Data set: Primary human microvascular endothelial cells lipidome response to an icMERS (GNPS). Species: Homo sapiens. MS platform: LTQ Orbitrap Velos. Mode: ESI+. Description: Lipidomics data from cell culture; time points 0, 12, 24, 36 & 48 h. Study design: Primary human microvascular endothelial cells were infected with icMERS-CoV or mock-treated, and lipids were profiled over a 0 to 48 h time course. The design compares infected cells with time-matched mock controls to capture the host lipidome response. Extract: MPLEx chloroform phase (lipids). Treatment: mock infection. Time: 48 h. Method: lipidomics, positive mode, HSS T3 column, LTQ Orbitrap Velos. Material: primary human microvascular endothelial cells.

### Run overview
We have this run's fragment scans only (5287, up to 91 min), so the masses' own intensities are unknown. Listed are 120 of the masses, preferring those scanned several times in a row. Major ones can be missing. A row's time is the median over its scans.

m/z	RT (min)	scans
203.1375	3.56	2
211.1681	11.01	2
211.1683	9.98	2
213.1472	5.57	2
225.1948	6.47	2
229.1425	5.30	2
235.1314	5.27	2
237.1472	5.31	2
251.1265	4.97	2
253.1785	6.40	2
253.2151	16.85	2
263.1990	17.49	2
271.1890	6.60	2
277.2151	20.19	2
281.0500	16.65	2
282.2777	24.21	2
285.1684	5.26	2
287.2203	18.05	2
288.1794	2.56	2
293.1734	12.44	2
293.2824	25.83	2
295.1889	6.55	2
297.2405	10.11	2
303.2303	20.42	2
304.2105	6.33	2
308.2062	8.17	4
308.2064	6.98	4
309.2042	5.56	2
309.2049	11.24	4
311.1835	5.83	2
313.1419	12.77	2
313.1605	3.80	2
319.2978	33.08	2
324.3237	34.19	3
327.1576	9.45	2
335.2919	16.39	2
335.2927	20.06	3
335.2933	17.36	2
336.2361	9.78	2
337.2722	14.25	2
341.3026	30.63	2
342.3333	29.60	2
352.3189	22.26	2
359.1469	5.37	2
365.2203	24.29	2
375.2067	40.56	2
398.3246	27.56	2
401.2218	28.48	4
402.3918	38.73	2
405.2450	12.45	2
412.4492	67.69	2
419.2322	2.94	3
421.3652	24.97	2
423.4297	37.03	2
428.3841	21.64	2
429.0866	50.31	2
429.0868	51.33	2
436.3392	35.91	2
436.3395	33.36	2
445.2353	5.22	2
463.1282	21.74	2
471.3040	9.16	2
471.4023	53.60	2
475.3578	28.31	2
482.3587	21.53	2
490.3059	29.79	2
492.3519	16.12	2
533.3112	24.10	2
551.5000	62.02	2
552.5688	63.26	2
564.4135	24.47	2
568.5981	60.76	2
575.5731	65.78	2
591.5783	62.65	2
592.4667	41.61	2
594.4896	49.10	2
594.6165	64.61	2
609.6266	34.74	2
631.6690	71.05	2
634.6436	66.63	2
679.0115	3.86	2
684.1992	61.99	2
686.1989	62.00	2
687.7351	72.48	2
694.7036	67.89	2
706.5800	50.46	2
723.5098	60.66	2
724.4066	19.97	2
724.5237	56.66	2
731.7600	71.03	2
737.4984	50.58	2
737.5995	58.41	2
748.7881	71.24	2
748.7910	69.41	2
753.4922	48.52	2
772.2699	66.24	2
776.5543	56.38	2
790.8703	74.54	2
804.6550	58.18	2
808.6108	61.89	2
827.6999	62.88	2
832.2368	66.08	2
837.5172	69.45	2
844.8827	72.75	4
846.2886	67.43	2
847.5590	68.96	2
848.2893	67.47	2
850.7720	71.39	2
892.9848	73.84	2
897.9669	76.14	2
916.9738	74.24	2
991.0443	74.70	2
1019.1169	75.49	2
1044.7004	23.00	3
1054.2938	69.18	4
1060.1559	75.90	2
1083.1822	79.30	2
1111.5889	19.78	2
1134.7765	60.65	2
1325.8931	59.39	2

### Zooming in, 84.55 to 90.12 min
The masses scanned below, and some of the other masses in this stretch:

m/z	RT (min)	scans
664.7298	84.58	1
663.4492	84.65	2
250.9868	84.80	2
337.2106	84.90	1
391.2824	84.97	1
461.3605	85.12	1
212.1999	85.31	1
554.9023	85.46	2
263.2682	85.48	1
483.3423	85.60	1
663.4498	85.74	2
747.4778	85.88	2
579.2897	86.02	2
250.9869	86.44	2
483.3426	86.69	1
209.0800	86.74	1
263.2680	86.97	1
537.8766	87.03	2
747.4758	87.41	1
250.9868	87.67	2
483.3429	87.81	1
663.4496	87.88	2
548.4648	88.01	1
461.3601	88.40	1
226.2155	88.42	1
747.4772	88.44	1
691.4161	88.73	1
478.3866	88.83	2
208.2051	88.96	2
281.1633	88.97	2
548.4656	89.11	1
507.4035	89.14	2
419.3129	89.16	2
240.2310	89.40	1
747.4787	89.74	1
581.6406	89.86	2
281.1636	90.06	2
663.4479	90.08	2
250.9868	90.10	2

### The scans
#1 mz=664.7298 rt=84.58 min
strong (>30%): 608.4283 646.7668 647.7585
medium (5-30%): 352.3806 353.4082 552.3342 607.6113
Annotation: Reads as inorganic or metal-containing ion.

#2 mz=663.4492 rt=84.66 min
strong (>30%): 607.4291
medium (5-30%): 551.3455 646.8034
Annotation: The ion is C42H64O4P+. This scan alone may not settle the call.

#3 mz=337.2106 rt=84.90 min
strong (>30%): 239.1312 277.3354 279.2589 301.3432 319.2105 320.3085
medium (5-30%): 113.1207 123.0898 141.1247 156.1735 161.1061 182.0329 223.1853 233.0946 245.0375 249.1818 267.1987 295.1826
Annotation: Low-mass fragments fit 161.1061 C10H13N2+, 156.1735 C10H22N+. No formula scored well. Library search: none.

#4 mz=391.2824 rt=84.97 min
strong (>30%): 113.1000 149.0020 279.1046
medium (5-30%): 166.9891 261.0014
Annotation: Ion formula probably C24H39O4+. Some main peaks are unassigned, so the spectrum may be mixed.

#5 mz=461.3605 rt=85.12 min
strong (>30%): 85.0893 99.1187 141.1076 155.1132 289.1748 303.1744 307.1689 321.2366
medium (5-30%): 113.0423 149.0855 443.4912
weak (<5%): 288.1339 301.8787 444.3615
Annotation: Ion formula probably C29H49O4+. Another ion of the same compound would help confirm this. Some main peaks are unassigned, so the spectrum may be mixed.

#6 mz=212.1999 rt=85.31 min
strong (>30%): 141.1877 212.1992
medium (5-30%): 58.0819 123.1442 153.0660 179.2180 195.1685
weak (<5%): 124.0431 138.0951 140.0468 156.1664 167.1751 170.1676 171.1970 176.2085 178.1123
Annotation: Ion formula probably C13H26NO+. This scan alone may not settle the call.

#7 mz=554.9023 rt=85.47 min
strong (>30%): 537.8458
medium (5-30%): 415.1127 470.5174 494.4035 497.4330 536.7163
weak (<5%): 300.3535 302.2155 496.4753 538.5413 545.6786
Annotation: Reads as inorganic or metal-containing ion. This scan alone may not settle the call.

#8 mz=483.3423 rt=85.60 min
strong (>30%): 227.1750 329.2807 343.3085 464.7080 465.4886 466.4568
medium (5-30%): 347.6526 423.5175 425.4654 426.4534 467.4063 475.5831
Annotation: The ion is C29H48NaO4+. This scan alone may not settle the call.

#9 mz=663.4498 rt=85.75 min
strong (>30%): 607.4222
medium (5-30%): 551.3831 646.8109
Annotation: Likely Tris(2,4-di-tert-butylphenyl)phosphate, CC(C)(C)c1ccc(OP(=O)(Oc2ccc(C(C)(C)C)cc2C(C)(C)C)Oc2ccc(C(C)(C)C)cc2C(C)(C)C)c(C(C)(C)C)c1 (C42H63O4P, [M+H]+). This scan alone may not settle the call.
Ranked candidates for C42H63O4P [M+H]+:
- Tris(2,4-di-tert-butylphenyl)phosphate, CC(C)(C)c1ccc(OP(=O)(Oc2ccc(C(C)(C)C)cc2C(C)(C)C)Oc2ccc(C(C)(C)C)cc2C(C)(C)C)c(C(C)(C)C)c1 0.74
- tris(3,5-ditert-butylphenyl) phosphate, CC(C)(C)c1cc(OP(=O)(Oc2cc(C(C)(C)C)cc(C(C)(C)C)c2)Oc2cc(C(C)(C)C)cc(C(C)(C)C)c2)cc(C(C)(C)C)c1 0.04
- other 0.22
Fragment ions:
- 607.4222 C39H60O3P+ loss of C3H4O

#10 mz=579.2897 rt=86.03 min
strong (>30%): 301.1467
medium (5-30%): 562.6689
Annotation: Ion formula probably C32H44NaO8+. This scan alone may not settle the call. Some main peaks are unassigned, so the spectrum may be mixed.

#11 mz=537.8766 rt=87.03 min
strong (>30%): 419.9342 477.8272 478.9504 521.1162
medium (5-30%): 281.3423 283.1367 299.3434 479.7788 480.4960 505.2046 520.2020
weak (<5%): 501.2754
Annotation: Reads as inorganic or metal-containing ion. This scan alone may not settle the call.

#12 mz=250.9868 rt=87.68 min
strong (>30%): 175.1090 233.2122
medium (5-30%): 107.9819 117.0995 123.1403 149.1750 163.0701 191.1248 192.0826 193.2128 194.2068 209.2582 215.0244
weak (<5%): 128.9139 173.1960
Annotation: Reads as inorganic or metal-containing ion. This scan alone may not settle the call.

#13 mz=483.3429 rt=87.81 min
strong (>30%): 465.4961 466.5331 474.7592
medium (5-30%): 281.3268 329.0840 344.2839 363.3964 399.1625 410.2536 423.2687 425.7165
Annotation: Ion formula probably C29H48NaO4+. Another ion of the same compound would help confirm this.

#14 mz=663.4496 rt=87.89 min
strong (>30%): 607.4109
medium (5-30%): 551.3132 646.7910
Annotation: The ion is C42H64O4P+. This scan alone may not settle the call.

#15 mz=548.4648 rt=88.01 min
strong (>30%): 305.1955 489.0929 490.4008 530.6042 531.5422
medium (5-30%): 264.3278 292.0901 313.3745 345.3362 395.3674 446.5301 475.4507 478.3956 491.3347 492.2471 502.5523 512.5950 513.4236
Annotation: Ion formula probably C34H62NO4+. This scan alone may not settle the call.

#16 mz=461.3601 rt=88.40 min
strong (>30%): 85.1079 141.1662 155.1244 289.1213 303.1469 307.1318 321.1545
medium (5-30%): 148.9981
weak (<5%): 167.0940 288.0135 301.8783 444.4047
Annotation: Ion formula probably C29H49O4+. Another ion of the same compound would help confirm this. Some main peaks are unassigned, so the spectrum may be mixed.

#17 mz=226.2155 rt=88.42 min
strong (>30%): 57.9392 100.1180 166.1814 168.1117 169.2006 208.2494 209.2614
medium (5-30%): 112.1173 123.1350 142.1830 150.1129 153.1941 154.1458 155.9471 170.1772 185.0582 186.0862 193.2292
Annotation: Ion formula probably C14H28NO+. Another ion of the same compound would help confirm this. Some main peaks are unassigned, so the spectrum may be mixed.

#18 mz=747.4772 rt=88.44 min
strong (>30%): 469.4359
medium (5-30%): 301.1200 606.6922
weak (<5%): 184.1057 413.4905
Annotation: Ion formula probably C44H68NaO8+.
Fragment ions:
- 469.4359 C31H58NaO+

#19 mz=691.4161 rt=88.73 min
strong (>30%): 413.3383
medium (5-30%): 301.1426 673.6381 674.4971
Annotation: Ranked ion formulas (unconfirmed): C42H59O8+ 0.15. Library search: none.

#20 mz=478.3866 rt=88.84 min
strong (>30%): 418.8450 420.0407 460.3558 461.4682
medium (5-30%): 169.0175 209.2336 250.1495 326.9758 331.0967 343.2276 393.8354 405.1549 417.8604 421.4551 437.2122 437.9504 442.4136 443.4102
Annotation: Ion formula probably C29H52NO4+. This scan alone may not settle the call.

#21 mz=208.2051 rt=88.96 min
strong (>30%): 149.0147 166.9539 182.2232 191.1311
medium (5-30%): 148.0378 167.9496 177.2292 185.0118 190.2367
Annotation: Ion formula probably C14H26N+. Some main peaks are unassigned, so the spectrum may be mixed.

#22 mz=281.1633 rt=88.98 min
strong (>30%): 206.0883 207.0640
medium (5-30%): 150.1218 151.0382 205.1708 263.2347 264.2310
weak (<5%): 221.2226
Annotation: Ion formula probably C18H21N2O+. Some main peaks are unassigned, so the spectrum may be mixed.

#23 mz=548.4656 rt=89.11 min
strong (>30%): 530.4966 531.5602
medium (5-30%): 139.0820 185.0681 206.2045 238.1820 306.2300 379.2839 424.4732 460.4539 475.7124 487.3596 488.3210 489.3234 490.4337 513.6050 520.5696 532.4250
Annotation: Ion formula probably C34H62NO4+. This scan alone may not settle the call. Some main peaks are unassigned, so the spectrum may be mixed.

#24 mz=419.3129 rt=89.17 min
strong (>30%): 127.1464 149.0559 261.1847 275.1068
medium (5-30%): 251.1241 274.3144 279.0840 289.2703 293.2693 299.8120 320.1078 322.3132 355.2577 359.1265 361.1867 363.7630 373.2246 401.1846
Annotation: Ion formula probably C26H43O4+. Some main peaks are unassigned, so the spectrum may be mixed.

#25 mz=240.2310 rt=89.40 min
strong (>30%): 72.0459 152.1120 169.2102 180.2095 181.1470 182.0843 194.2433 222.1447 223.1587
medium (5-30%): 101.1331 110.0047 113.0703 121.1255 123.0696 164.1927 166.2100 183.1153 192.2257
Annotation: Neutral losses: C2H4O2 to 180.2095. No formula scored well. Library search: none.

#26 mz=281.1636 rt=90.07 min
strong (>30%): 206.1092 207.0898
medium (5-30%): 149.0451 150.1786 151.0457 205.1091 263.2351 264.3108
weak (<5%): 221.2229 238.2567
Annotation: C18H21N2O+; most likely C18H20N2O as [M+H]+. No structure assigned.

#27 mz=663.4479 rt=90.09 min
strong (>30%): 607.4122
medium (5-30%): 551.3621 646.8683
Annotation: The ion is C42H64O4P+. This scan alone may not settle the call.

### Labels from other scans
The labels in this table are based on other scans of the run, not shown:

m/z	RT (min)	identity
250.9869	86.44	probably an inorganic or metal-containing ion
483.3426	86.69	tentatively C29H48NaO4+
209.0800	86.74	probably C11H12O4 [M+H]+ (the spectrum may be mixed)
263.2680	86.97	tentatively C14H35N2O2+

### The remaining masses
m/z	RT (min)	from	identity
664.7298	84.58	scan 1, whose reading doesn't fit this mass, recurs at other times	unlabelled (perhaps background, or a peak's tail)
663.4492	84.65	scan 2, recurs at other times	probably C42H64O4P+ (perhaps background, or a peak's tail)
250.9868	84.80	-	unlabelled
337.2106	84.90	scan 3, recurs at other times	unlabelled (perhaps background, or a peak's tail)
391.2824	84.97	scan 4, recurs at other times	tentatively C24H39O4+ (the spectrum may be mixed) (perhaps background, or a peak's tail)
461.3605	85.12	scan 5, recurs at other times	tentatively C29H49O4+ (the spectrum may be mixed) (perhaps background, or a peak's tail)
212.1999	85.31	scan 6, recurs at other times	tentatively C13H26NO+ (perhaps background, or a peak's tail)
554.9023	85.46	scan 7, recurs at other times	probably an inorganic or metal-containing ion (perhaps background, or a peak's tail)
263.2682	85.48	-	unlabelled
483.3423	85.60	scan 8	probably C29H48NaO4+
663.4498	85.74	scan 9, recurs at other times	likely Tris(2,4-di-tert-butylphenyl)phosphate, C42H63O4P [M+H]+, usually a lab contaminant (perhaps background, or a peak's tail)
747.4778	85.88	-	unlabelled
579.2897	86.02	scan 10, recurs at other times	tentatively C32H44NaO8+ (the spectrum may be mixed) (perhaps background, or a peak's tail)
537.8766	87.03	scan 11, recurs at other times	probably an inorganic or metal-containing ion (perhaps background, or a peak's tail)
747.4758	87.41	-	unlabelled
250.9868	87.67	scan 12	probably an inorganic or metal-containing ion
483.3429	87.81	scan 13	tentatively C29H48NaO4+
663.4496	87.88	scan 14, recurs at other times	probably C42H64O4P+ (perhaps background, or a peak's tail)
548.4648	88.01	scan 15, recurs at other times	tentatively C34H62NO4+ (perhaps background, or a peak's tail)
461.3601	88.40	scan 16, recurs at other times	tentatively C29H49O4+ (the spectrum may be mixed) (perhaps background, or a peak's tail)
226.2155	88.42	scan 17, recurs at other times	tentatively C14H28NO+ (the spectrum may be mixed) (perhaps background, or a peak's tail)
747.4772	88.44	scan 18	tentatively C44H68NaO8+
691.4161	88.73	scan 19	unlabelled
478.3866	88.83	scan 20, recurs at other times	tentatively C29H52NO4+ (perhaps background, or a peak's tail)
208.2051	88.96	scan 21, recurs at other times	tentatively C14H26N+ (the spectrum may be mixed) (perhaps background, or a peak's tail)
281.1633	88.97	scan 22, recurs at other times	tentatively C18H21N2O+ (the spectrum may be mixed) (perhaps background, or a peak's tail)
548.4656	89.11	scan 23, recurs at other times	tentatively C34H62NO4+ (the spectrum may be mixed) (perhaps background, or a peak's tail)
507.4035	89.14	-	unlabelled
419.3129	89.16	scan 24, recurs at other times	tentatively C26H43O4+ (the spectrum may be mixed) (perhaps background, or a peak's tail)
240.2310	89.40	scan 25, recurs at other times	unlabelled (perhaps background, or a peak's tail)
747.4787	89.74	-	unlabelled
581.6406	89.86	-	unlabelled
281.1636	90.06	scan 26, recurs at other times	probably C18H20N2O [M+H]+ (perhaps background, or a peak's tail)
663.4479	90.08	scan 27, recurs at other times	probably C42H64O4P+ (perhaps background, or a peak's tail)
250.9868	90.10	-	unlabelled